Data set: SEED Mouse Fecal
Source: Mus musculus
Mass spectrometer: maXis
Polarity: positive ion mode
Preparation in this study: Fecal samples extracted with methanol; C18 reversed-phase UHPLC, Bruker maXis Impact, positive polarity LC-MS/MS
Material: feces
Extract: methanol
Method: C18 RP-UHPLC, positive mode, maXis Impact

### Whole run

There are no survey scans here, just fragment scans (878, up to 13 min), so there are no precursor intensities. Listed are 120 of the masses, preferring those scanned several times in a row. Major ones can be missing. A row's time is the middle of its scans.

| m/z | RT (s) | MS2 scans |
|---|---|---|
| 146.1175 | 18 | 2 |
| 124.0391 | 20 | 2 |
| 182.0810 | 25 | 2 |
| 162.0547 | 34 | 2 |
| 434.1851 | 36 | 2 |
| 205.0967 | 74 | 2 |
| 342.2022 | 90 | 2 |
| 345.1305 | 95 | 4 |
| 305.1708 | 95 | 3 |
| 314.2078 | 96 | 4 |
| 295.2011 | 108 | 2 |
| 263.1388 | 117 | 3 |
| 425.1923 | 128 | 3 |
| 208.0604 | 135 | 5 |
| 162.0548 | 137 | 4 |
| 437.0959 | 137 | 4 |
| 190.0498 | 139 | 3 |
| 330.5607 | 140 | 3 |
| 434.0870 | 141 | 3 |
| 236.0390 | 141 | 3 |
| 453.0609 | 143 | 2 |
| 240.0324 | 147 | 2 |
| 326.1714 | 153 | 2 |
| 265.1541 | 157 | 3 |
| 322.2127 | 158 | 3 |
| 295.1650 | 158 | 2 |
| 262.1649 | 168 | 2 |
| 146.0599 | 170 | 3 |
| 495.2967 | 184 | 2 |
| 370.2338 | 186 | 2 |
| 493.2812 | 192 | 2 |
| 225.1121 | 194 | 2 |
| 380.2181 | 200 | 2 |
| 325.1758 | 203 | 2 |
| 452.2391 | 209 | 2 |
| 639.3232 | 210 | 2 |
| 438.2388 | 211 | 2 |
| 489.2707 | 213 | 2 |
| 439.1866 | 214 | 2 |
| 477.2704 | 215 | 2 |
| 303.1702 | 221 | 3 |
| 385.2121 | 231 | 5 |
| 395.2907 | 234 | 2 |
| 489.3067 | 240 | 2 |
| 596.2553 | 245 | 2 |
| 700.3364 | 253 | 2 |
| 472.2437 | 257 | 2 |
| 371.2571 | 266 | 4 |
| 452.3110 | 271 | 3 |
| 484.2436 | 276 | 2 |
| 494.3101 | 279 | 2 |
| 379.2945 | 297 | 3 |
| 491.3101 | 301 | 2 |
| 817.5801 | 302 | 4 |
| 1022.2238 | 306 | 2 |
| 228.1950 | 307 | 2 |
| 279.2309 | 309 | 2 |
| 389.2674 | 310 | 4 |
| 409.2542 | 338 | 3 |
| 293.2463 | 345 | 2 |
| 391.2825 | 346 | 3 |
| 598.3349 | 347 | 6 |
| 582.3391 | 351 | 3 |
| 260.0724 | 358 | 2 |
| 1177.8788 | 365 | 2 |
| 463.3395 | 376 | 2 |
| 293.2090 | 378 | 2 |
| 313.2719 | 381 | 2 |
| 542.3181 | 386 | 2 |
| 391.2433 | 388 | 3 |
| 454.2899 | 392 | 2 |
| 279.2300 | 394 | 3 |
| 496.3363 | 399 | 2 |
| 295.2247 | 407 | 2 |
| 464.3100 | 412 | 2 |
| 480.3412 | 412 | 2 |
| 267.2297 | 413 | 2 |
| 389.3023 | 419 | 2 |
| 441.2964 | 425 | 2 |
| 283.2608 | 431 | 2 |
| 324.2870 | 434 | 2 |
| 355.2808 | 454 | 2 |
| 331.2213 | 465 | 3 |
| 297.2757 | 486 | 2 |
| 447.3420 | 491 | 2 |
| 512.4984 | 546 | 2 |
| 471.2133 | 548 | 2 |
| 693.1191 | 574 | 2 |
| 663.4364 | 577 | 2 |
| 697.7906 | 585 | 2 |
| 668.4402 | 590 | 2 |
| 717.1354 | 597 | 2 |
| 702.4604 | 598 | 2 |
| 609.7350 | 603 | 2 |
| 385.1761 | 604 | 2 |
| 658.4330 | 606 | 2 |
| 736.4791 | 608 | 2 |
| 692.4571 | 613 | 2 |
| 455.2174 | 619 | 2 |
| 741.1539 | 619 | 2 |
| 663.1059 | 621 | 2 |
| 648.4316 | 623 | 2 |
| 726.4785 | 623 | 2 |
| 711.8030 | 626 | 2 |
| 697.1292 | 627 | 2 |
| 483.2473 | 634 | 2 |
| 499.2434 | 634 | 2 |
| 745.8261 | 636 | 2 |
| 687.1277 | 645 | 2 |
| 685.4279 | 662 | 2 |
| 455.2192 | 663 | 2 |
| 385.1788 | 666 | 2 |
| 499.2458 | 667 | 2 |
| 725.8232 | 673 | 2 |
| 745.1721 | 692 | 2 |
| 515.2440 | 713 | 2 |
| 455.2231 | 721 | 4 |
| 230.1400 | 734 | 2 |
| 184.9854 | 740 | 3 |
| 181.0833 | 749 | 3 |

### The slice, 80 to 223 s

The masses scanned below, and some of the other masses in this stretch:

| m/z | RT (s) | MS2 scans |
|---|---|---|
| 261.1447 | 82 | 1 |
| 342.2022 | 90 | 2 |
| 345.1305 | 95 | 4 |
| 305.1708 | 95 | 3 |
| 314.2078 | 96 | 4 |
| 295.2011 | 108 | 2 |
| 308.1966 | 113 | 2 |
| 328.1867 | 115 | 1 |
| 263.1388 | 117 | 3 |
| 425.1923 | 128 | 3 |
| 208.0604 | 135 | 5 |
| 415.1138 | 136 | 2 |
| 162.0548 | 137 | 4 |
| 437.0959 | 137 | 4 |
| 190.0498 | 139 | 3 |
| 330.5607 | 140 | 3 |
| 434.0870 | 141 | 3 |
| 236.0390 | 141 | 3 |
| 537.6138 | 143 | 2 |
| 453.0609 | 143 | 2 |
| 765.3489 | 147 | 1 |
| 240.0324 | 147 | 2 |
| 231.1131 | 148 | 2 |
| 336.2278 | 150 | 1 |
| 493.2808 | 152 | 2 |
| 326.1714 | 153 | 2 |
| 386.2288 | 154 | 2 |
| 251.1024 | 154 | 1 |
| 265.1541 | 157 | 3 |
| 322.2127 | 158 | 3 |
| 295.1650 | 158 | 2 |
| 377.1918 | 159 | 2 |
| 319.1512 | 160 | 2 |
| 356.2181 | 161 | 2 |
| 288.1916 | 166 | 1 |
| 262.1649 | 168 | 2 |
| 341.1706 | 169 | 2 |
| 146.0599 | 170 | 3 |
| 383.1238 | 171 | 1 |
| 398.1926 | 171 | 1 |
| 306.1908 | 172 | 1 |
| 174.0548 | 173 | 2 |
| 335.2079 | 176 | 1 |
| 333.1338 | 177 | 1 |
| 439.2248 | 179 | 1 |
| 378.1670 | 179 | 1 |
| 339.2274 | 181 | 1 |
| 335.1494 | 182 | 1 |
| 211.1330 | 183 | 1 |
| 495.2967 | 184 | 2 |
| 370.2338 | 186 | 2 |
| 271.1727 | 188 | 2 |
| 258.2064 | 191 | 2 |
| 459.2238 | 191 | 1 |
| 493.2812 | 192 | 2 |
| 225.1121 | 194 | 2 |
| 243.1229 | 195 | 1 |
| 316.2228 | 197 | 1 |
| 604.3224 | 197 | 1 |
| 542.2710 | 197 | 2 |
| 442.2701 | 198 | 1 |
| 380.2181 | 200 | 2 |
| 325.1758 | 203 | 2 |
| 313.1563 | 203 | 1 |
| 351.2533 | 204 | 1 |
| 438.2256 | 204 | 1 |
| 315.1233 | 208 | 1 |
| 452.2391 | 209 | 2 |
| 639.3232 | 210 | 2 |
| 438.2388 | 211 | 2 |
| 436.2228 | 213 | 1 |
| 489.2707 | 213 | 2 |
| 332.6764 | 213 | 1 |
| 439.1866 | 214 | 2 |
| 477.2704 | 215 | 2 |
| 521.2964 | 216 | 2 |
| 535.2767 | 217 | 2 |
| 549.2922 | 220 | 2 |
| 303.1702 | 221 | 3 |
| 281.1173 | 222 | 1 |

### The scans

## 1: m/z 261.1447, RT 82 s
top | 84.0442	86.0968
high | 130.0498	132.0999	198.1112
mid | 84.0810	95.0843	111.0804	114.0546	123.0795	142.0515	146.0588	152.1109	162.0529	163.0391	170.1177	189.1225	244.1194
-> Formula C11H20N2O5, ion [M+H]+. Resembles gamma-Glutamylleucine (CC(C)CC(N=C(O)CCC(N)C(=O)O)C(=O)O) but not peak for peak; possibly an isomer.
Peaks: m/z 244.1194 C11H18NO5+ (NH3 lost); m/z 198.1112 C10H16NO3+ (CH5NO2 lost); m/z 170.1177 C9H16NO2+ (C2H5NO3 lost); m/z 132.0999 C6H14NO2+; m/z 130.0498 C5H8NO3+; m/z 86.0968 C5H12N+; m/z 84.0442 C4H6NO+

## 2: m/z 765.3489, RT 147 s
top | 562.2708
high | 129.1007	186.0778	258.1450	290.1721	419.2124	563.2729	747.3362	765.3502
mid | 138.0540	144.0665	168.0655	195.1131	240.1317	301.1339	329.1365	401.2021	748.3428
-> Precursor loses H2O to 747.3362, C8H13NO5 to 562.2708.

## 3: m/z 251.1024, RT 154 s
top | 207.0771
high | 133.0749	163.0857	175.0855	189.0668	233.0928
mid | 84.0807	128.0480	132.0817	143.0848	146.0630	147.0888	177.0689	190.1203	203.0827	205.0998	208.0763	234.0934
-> Composition C12H15N2O4+; not identified further.
Peaks: m/z 233.0928 C12H13N2O3+ (H2O lost); m/z 207.0771 C10H11N2O3+ (C2H4O lost); m/z 203.0827 C11H11N2O2+ (CH4O2 lost); m/z 189.0668 C10H9N2O2+ (C2H6O2 lost); m/z 175.0855 C10H11N2O+ (C2H4O3 lost); m/z 163.0857 C9H11N2O+ (C3H4O3 lost); m/z 143.0848 C11H11+; m/z 133.0749 C8H9N2+; m/z 132.0817 C9H10N+; m/z 128.0480 C9H6N+; m/z 84.0807 C5H10N+

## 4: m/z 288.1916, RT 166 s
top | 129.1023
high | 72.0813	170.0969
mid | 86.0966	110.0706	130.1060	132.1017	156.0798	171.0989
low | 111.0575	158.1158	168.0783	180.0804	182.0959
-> Ion C13H26N3O4+, likely [M+H]+ of C13H25N3O4; structure open.
Peaks: m/z 170.0969 C12H12N+; m/z 158.1158 C8H16NO2+; m/z 156.0798 C11H10N+; m/z 132.1017 C6H14NO2+; m/z 129.1023 C6H13N2O+; m/z 110.0706 C5H8N3+; m/z 86.0966 C5H12N+; m/z 72.0813 C4H10N+

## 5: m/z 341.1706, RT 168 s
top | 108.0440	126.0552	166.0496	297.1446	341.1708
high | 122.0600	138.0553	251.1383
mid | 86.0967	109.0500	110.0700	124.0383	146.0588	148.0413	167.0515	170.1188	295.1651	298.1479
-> Tentative composition C16H25N2O6+. Possibly formed in the source.
Peaks: m/z 341.1708 C16H25N2O6+ (precursor); m/z 297.1446 C14H21N2O5+ (C2H4O lost); m/z 295.1651 C15H23N2O4+ (CH2O2 lost); m/z 251.1383 C13H19N2O3+ (C3H6O3 lost); m/z 166.0496 C8H8NO3+; m/z 146.0588 C9H8NO+; m/z 138.0553 C7H8NO2+; m/z 126.0552 C6H8NO2+; m/z 124.0383 C6H6NO2+; m/z 122.0600 C7H8NO+; m/z 108.0440 C6H6NO+; m/z 86.0967 C5H12N+

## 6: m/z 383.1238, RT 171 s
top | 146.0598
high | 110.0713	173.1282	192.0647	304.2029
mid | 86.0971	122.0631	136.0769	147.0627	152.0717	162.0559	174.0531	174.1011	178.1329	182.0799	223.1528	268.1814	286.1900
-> [2M+H]+ of C10H9NO3, probably (2-oxo-2,3-dihydro-1H-indol-3-yl)acetic acid, O=C(O)CC1C(O)=Nc2ccccc21. Another ion of the same compound would help confirm this.
Peaks: m/z 192.0647 C10H10NO3+; m/z 182.0799 C9H12NO3+; m/z 174.0531 C10H8NO2+; m/z 162.0559 C9H8NO2+; m/z 146.0598 C9H8NO+ (piece *CC1C(O)=Nc2ccccc21); m/z 136.0769 C8H10NO+

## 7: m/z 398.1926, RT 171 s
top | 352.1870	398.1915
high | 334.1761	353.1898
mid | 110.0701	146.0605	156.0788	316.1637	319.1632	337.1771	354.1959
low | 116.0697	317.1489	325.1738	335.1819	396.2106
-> Tentative composition C18H28N3O7+.
Peaks: m/z 398.1915 C18H28N3O7+ (precursor); m/z 352.1870 C17H26N3O5+ (CH2O2 lost); m/z 337.1771 C17H25N2O5+ (CH3NO2 lost); m/z 334.1761 C17H24N3O4+ (CH2O2 + H2O lost); m/z 325.1738 C16H25N2O5+ (C2H3NO2 lost); m/z 319.1632 C17H23N2O4+ (CH5NO3 lost); m/z 317.1489 C17H21N2O4+; m/z 316.1637 C17H22N3O3+; m/z 156.0788 C11H10N+; m/z 146.0605 C9H8NO+; m/z 116.0697 C5H10NO2+; m/z 110.0701 C5H8N3+

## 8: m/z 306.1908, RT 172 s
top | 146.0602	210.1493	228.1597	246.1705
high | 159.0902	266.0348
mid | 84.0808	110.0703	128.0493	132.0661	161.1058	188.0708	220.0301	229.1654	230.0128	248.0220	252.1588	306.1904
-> Ion C14H28NO6+, likely [M+H]+ of C14H27NO6; structure open.
Peaks: m/z 306.1904 C14H28NO6+ (precursor); m/z 252.1588 C14H22NO3+ (3 H2O lost); m/z 246.1705 C12H24NO4+ (C2H4O2 lost); m/z 228.1597 C12H22NO3+ (C2H6O3 lost); m/z 210.1493 C12H20NO2+; m/z 146.0602 C9H8NO+; m/z 132.0661 C5H10NO3+; m/z 128.0493 C9H6N+; m/z 84.0808 C5H10N+

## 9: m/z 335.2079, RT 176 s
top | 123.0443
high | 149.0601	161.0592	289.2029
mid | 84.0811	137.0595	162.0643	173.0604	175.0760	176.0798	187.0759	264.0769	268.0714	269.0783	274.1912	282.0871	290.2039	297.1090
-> Probably not a sample metabolite as such: calcium adduct ion, CaC15H35O5+.

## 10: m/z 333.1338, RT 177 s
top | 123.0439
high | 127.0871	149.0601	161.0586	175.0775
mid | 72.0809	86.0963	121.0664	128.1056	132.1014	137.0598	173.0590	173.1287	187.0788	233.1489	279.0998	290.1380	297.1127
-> Precursor loses 2 H2O to 297.1127, 3 H2O to 279.0998, C6H10O4 to 187.0788. Small ions: 86.0963 C5H12N+, 72.0809 C4H10N+.

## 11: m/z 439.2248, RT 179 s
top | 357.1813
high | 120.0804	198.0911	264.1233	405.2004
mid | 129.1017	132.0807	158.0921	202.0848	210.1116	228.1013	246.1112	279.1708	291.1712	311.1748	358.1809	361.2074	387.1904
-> Unknown.

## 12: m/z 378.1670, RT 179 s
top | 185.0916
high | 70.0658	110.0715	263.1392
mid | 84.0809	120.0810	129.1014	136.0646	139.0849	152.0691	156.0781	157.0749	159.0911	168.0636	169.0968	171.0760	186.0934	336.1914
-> Ion C18H24N3O6+, likely [M+H]+ of C18H23N3O6; structure open. A better scan would help confirm this.
Peaks: m/z 263.1392 C14H19N2O3+; m/z 185.0916 C8H13N2O3+; m/z 171.0760 C7H11N2O3+; m/z 169.0968 C8H13N2O2+; m/z 168.0636 C8H10NO3+; m/z 159.0911 C10H11N2+; m/z 157.0749 C10H9N2+; m/z 152.0691 C8H10NO2+; m/z 139.0849 C7H11N2O+; m/z 129.1014 C6H13N2O+; m/z 120.0810 C8H10N+; m/z 110.0715 C5H8N3+; m/z 84.0809 C5H10N+; m/z 70.0658 C4H8N+
Candidates for C18H23N3O6 [M+H]+, with the chance of each: Asp-Phe-Pro, NC(CC(=O)O)C(=O)NC(Cc1ccccc1)C(=O)N1CCCC1C(=O)O, p=0.09; Asp-Pro-Phe, NC(CC(=O)O)C(=O)N1CCCC1C(=O)NC(Cc1ccccc1)C(=O)O, p=0.07; none of these, p=0.84

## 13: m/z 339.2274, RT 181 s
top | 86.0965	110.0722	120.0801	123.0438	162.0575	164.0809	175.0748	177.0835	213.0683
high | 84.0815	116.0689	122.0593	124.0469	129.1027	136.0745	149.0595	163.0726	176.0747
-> Small ions: 116.0689 C5H10NO2+, 86.0965 C5H12N+, 84.0815 C5H10N+.

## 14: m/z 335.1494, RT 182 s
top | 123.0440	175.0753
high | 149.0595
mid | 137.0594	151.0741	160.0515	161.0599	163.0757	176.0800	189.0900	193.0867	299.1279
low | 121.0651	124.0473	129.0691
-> Ion C18H23O6+, likely [M+H]+ of C18H22O6; structure open.
Peaks: m/z 299.1279 C18H19O4+ (2 H2O lost); m/z 193.0867 C11H13O3+; m/z 189.0900 C12H13O2+; m/z 175.0753 C11H11O2+; m/z 163.0757 C10H11O2+; m/z 161.0599 C10H9O2+; m/z 151.0741 C9H11O2+; m/z 149.0595 C9H9O2+; m/z 137.0594 C8H9O2+; m/z 129.0691 C10H9+; m/z 123.0440 C7H7O2+; m/z 121.0651 C8H9O+

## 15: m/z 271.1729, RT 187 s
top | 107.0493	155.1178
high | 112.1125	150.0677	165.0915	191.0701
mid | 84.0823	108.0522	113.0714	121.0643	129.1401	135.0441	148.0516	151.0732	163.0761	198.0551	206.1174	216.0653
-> Small ions: 112.1125 C7H14N+.

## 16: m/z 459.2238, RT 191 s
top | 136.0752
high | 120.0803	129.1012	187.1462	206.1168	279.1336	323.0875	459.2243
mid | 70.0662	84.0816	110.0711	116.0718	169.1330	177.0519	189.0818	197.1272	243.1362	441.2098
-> Precursor loses H2O to 441.2098. Small ions: 116.0718 C5H10NO2+, 84.0816 C5H10N+, 70.0662 C4H8N+.

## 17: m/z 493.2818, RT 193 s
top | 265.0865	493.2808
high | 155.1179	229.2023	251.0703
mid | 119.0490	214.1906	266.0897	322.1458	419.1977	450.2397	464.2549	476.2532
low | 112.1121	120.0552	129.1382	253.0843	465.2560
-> [M+H]+ of C28H36N4O4; a weak lead is O=C1C2c3cc(ccc3OC2c2ccc(O)cc2)C2CC(O)=NCCCN1CCCCNCCCN2 or something close to it.
Peaks: m/z 493.2808 C28H37N4O4+ (precursor); m/z 476.2532 C28H34N3O4+ (NH3 lost); m/z 464.2549 C27H34N3O4+ (CH3N lost); m/z 450.2397 C26H32N3O4+ (C2H5N lost); m/z 419.1977 C25H27N2O4+ (C3H10N2 lost); m/z 322.1458 C20H20NO3+; m/z 265.0865 C17H13O3+; m/z 253.0843 C16H13O3+; m/z 251.0703 C16H11O3+; m/z 229.2023 C11H25N4O+; m/z 214.1906 C11H24N3O+; m/z 155.1179 C8H15N2O+; m/z 129.1382 C7H17N2+; m/z 120.0552 C6H6N3+; m/z 119.0490 C8H7O+; m/z 112.1121 C7H14N+
Candidates for C28H36N4O4 [M+H]+, with the chance of each: O=C1C2c3cc(ccc3OC2c2ccc(O)cc2)C2CC(O)=NCCCN1CCCCNCCCN2, p=0.35; O=C1CC2NCCCNCCCCN(CCCN1)C(=O)C=Cc1ccc(O)c(c1)Oc1ccc2cc1, p=0.12; O=C1CC2NCCCNCCCCN(CCCN1)C(=O)C1c3c(cccc32)OC1c1ccc(O)cc1, p=0.11; O=C1CC2NCCCCNCCCN(CCCN1)C(=O)C1c3cc2ccc3OC1c1ccc(O)cc1, p=0.06; none of these, p=0.36

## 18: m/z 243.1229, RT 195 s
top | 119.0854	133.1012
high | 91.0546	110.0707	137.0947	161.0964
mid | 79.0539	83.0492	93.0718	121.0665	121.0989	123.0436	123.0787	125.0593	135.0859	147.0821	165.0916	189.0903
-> Ion C12H19O5+, likely [M+H]+ of C12H18O5; structure open.
Peaks: m/z 189.0903 C12H13O2+ (3 H2O lost); m/z 165.0916 C10H13O2+ (C2H6O3 lost); m/z 161.0964 C11H13O+; m/z 137.0947 C9H13O+; m/z 133.1012 C10H13+; m/z 125.0593 C7H9O2+; m/z 123.0787 C8H11O+; m/z 123.0436 C7H7O2+; m/z 121.0989 C9H13+; m/z 119.0854 C9H11+; m/z 91.0546 C7H7+; m/z 83.0492 C5H7O+; m/z 79.0539 C6H7+

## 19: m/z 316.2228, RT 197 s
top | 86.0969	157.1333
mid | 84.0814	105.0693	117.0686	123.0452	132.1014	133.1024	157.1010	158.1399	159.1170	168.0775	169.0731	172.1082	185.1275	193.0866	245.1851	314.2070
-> Ion C15H30N3O4+, likely [M+H]+ of C15H29N3O4; structure open. A better scan would help confirm this.
Peaks: m/z 245.1851 C12H25N2O3+ (C3H5NO lost); m/z 185.1275 C9H17N2O2+; m/z 172.1082 C7H14N3O2+; m/z 159.1170 C12H15+; m/z 157.1333 C8H17N2O+; m/z 157.1010 C12H13+; m/z 132.1014 C6H14NO2+; m/z 123.0452 C7H7O2+; m/z 117.0686 C9H9+; m/z 105.0693 C8H9+; m/z 86.0969 C5H12N+; m/z 84.0814 C5H10N+

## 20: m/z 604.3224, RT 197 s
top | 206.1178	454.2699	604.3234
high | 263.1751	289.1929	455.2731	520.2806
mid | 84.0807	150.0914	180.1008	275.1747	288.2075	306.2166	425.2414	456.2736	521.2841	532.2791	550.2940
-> Formula candidates: C29H51NO10P+, score 0.49; C36H46NO7+, score 0.37. Precursor loses 3 H2O to 550.2940. Small ions: 84.0807 C5H10N+.

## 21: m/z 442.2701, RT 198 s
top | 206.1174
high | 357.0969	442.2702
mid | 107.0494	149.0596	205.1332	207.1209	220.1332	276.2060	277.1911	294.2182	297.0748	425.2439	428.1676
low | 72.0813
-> Tentative composition C25H36N3O4+.
Peaks: m/z 442.2702 C25H36N3O4+ (precursor); m/z 425.2439 C25H33N2O4+ (NH3 lost); m/z 276.2060 C16H26N3O+; m/z 220.1332 C13H18NO2+; m/z 206.1174 C12H16NO2+; m/z 205.1332 C12H17N2O+; m/z 149.0596 C9H9O2+; m/z 107.0494 C7H7O+; m/z 72.0813 C4H10N+
Candidates for C25H35N3O4 [M+H]+, with the chance of each: NCCCCN(CCCNC(=O)CCc1ccc(O)cc1)C(=O)CCc1ccc(O)cc1 (in silico), p=0.12; O=C(CCc1ccc(O)cc1)NCCCCNCCCNC(=O)CCc1ccc(O)cc1 (in silico), p=0.03; none of these, p=0.85

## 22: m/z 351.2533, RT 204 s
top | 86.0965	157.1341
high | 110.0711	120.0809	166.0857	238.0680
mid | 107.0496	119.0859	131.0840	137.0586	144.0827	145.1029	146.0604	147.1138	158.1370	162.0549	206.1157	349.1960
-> Small ions: 86.0965 C5H12N+.

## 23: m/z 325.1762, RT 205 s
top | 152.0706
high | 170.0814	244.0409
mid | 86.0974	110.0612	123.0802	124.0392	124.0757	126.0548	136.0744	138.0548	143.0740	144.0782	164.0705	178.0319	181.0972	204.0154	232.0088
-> Tentative composition C16H25N2O5+. The call may need more than this one scan.
Peaks: m/z 181.0972 C9H13N2O2+; m/z 170.0814 C8H12NO3+; m/z 164.0705 C9H10NO2+; m/z 152.0706 C8H10NO2+; m/z 138.0548 C7H8NO2+; m/z 136.0744 C8H10NO+; m/z 126.0548 C6H8NO2+; m/z 124.0757 C7H10NO+; m/z 124.0392 C6H6NO2+; m/z 123.0802 C8H11O+; m/z 110.0612 C6H8NO+; m/z 86.0974 C5H12N+

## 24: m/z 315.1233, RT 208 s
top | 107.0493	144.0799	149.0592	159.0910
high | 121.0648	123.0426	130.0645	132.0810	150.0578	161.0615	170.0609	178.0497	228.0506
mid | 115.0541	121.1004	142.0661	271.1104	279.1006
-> Precursor loses 2 H2O to 279.1006.

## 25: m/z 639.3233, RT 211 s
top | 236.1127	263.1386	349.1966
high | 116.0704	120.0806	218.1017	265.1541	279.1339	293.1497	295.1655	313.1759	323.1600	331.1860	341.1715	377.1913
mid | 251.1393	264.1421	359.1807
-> Ion C30H47N4O11+, likely [M+H]+ of C30H46N4O11; structure open. A better scan would help confirm this.
Peaks: m/z 236.1127 C9H18NO6+; m/z 218.1017 C9H16NO5+; m/z 120.0806 C8H10N+; m/z 116.0704 C5H10NO2+
Candidates for C30H46N4O11 [M+H]+, with the chance of each: CC(C)CC(NC(=O)C(NCC(=O)C(O)C(O)C(O)CO)C(C)O)C(=O)NC(Cc1ccccc1)C(=O)N1CCCC1C(=O)O (in silico), p=0.07; CCC(C)C(NC(=O)C(NCC(=O)C(O)C(O)C(O)CO)C(C)O)C(=O)NC(Cc1ccccc1)C(=O)N1CCCC1C(=O)O (in silico), p=0.07; none of these, p=0.86

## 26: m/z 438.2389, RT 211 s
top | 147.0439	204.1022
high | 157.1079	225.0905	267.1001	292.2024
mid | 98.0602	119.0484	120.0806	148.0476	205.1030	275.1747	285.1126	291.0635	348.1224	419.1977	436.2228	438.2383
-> Likely Dicoumaroyl Spermidine, O=C(C=Cc1ccc(O)cc1)NCCCCNCCCNC(=O)C=Cc1ccc(O)cc1 or a close isomer (C25H31N3O4, [M+H]+).
Peaks: m/z 438.2383 C25H32N3O4+ (precursor); m/z 285.1126 C17H17O4+; m/z 275.1747 C16H23N2O2+; m/z 267.1001 C17H15O3+; m/z 225.0905 C15H13O2+; m/z 204.1022 C12H14NO2+; m/z 147.0439 C9H7O2+; m/z 120.0806 C8H10N+; m/z 119.0484 C8H7O+; m/z 98.0602 C5H8NO+
Candidates for C25H31N3O4 [M+H]+, with the chance of each: Dicoumaroyl Spermidine, O=C(C=Cc1ccc(O)cc1)NCCCCNCCCNC(=O)C=Cc1ccc(O)cc1, p=0.47; O=C1CC(c2ccc(O)cc2)NCCCN(C(=O)C=Cc2ccc(O)cc2)CCCCN1, p=0.18; none of these, p=0.35

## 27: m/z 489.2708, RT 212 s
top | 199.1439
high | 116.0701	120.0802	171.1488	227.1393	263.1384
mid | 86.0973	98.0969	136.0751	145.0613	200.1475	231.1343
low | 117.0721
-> Tentative composition C25H37N4O6+.
Peaks: m/z 263.1384 C14H19N2O3+; m/z 199.1439 C10H19N2O2+; m/z 171.1488 C9H19N2O+; m/z 145.0613 C5H9N2O3+; m/z 136.0751 C8H10NO+; m/z 120.0802 C8H10N+; m/z 116.0701 C5H10NO2+; m/z 98.0969 C6H12N+; m/z 86.0973 C5H12N+

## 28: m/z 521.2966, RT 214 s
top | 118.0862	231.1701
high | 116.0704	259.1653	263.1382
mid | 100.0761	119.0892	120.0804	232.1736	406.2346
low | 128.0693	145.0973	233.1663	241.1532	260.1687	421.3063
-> Ion C26H41N4O7+, likely [M+H]+ of C26H40N4O7; structure open. Likely class: Carboxylic acids and derivatives. A better scan would help confirm this.
Peaks: m/z 421.3063 C24H41N2O4+ (C2N2O3 lost); m/z 263.1382 C14H19N2O3+; m/z 241.1532 C12H21N2O3+; m/z 233.1663 C14H21N2O+; m/z 231.1701 C11H23N2O3+; m/z 145.0973 C6H13N2O2+; m/z 128.0693 C6H10NO2+; m/z 120.0804 C8H10N+; m/z 118.0862 C5H12NO2+; m/z 116.0704 C5H10NO2+; m/z 100.0761 C5H10NO+

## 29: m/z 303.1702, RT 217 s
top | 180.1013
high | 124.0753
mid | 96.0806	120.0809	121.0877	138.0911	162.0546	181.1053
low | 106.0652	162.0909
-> Tentative composition C17H23N2O3+. A better scan would help confirm this.
Peaks: m/z 180.1013 C10H14NO2+; m/z 162.0909 C10H12NO+; m/z 162.0546 C9H8NO2+; m/z 138.0911 C8H12NO+; m/z 124.0753 C7H10NO+; m/z 120.0809 C8H10N+; m/z 106.0652 C7H8N+; m/z 96.0806 C6H10N+

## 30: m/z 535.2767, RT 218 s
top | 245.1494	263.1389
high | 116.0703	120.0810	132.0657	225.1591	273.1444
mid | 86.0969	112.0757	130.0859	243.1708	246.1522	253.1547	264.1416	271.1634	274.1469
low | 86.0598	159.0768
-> Ion C26H39N4O8+, likely [M+H]+ of C26H38N4O8; structure open. Likely class: Polypeptides. A better scan would help confirm this.
Peaks: m/z 271.1634 C13H23N2O4+; m/z 245.1494 C11H21N2O4+; m/z 225.1591 C12H21N2O2+; m/z 159.0768 C6H11N2O3+; m/z 132.0657 C5H10NO3+; m/z 130.0859 C6H12NO2+; m/z 120.0810 C8H10N+; m/z 116.0703 C5H10NO2+; m/z 112.0757 C6H10NO+; m/z 86.0969 C5H12N+; m/z 86.0598 C4H8NO+

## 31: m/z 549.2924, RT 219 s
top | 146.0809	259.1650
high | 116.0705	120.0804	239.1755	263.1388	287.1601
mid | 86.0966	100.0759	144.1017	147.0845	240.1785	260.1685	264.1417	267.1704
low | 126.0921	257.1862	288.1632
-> Small ions: 116.0705 C5H10NO2+, 86.0966 C5H12N+.

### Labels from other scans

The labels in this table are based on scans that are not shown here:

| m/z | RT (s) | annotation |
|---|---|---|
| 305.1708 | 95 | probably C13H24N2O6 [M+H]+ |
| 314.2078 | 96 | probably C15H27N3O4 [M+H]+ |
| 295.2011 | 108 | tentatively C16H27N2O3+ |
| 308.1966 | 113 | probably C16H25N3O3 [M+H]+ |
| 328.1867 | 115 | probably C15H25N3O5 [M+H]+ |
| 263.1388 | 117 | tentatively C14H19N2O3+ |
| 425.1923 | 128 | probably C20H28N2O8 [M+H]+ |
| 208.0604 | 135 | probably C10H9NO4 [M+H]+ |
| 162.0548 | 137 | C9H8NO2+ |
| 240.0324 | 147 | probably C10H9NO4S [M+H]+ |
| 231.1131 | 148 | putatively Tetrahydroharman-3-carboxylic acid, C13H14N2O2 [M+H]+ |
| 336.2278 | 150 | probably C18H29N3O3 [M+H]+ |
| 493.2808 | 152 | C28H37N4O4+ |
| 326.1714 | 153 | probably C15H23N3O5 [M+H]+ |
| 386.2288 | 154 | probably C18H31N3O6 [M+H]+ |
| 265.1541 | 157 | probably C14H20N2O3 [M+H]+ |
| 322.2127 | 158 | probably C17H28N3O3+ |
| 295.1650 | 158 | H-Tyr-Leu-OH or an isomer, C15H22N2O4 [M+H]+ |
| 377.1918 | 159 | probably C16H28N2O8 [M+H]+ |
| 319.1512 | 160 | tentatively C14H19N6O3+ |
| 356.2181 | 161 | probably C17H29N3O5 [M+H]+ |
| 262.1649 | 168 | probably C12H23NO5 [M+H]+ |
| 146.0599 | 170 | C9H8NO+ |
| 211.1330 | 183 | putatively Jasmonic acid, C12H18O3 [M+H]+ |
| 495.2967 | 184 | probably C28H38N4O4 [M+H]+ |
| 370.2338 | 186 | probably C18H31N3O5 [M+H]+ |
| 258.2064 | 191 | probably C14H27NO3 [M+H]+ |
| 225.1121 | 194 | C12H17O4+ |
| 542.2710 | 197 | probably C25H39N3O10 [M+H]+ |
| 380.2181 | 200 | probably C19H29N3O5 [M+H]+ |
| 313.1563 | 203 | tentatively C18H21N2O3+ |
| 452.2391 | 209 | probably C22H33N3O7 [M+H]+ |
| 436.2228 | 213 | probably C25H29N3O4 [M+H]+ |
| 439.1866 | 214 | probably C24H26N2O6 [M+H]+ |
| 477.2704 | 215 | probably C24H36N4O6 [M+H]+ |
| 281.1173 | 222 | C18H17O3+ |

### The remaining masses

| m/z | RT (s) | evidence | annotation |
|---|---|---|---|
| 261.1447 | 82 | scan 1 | tentatively gamma-Glutamylleucine or an isomer, C11H20N2O5 [M+H]+ |
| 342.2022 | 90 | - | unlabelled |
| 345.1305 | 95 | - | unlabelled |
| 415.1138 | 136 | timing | probably [2M+H]+ of the molecule that gives 208.0604 (C10H9NO4) |
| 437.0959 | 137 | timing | probably [2M+Na]+ of the molecule that gives 208.0604 (C10H9NO4) |
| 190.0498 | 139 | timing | probably [M+H-H2O]+ of the molecule that gives 208.0604 (C10H9NO4) |
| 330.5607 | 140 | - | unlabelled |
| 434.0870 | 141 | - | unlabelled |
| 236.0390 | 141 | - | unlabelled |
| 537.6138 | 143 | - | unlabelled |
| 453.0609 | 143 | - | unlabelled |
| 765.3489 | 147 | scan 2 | unlabelled |
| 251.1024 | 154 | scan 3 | C12H15N2O4+ |
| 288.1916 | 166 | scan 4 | probably C13H25N3O4 [M+H]+ |
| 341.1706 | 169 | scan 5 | tentatively C16H25N2O6+ |
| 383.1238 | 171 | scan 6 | likely (2-oxo-2,3-dihydro-1H-indol-3-yl)acetic acid, C10H9NO3 [2M+H]+ |
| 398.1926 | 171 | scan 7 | tentatively C18H28N3O7+ |
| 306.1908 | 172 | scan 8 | probably C14H27NO6 [M+H]+ |
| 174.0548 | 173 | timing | probably [M+H-H2O]+ of the molecule that gives 383.1238 (likely (2-oxo-2,3-dihydro-1H-indol-3-yl)acetic acid) |
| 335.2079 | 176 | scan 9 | probably a calcium adduct ion |
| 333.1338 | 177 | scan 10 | unlabelled |
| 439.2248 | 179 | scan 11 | unlabelled |
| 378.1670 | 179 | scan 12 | probably C18H23N3O6 [M+H]+ |
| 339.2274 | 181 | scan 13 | unlabelled |
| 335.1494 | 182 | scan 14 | probably C18H22O6 [M+H]+ |
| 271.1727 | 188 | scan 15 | unlabelled |
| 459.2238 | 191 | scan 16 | unlabelled |
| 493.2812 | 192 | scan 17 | tentatively O=C1C2c3cc(ccc3OC2c2ccc(O)cc2)C2CC(O)=NCCCN1CCCCNCCCN2 or an isomer, C28H36N4O4 [M+H]+ |
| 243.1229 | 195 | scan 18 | probably C12H18O5 [M+H]+ |
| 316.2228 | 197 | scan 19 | probably C15H29N3O4 [M+H]+ |
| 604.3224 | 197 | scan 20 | unlabelled |
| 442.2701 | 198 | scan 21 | tentatively C25H36N3O4+ |
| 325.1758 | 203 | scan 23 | tentatively C16H25N2O5+ |
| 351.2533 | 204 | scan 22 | unlabelled |
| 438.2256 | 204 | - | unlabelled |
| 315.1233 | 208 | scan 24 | unlabelled |
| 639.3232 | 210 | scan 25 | probably C30H46N4O11 [M+H]+ |
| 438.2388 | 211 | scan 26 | likely Dicoumaroyl Spermidine or an isomer, C25H31N3O4 [M+H]+ |
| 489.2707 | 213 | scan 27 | tentatively C25H37N4O6+ |
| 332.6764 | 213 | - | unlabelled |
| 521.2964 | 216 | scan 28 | probably C26H40N4O7 [M+H]+ |
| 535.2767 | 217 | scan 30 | probably C26H38N4O8 [M+H]+ |
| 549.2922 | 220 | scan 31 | unlabelled |
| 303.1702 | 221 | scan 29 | tentatively C17H23N2O3+ |

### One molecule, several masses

- At 135 s, 4 masses probably come from one molecule, C10H9NO4: 208.0604 [M+H]+, 190.0498 [M+H-H2O]+, 415.1138 [2M+H]+ and 437.0959 [2M+Na]+.
- At 171 s, 2 masses probably come from one molecule, likely (2-oxo-2,3-dihydro-1H-indol-3-yl)acetic acid (C10H9NO3): 383.1238 [2M+H]+ and 174.0548 [M+H-H2O]+.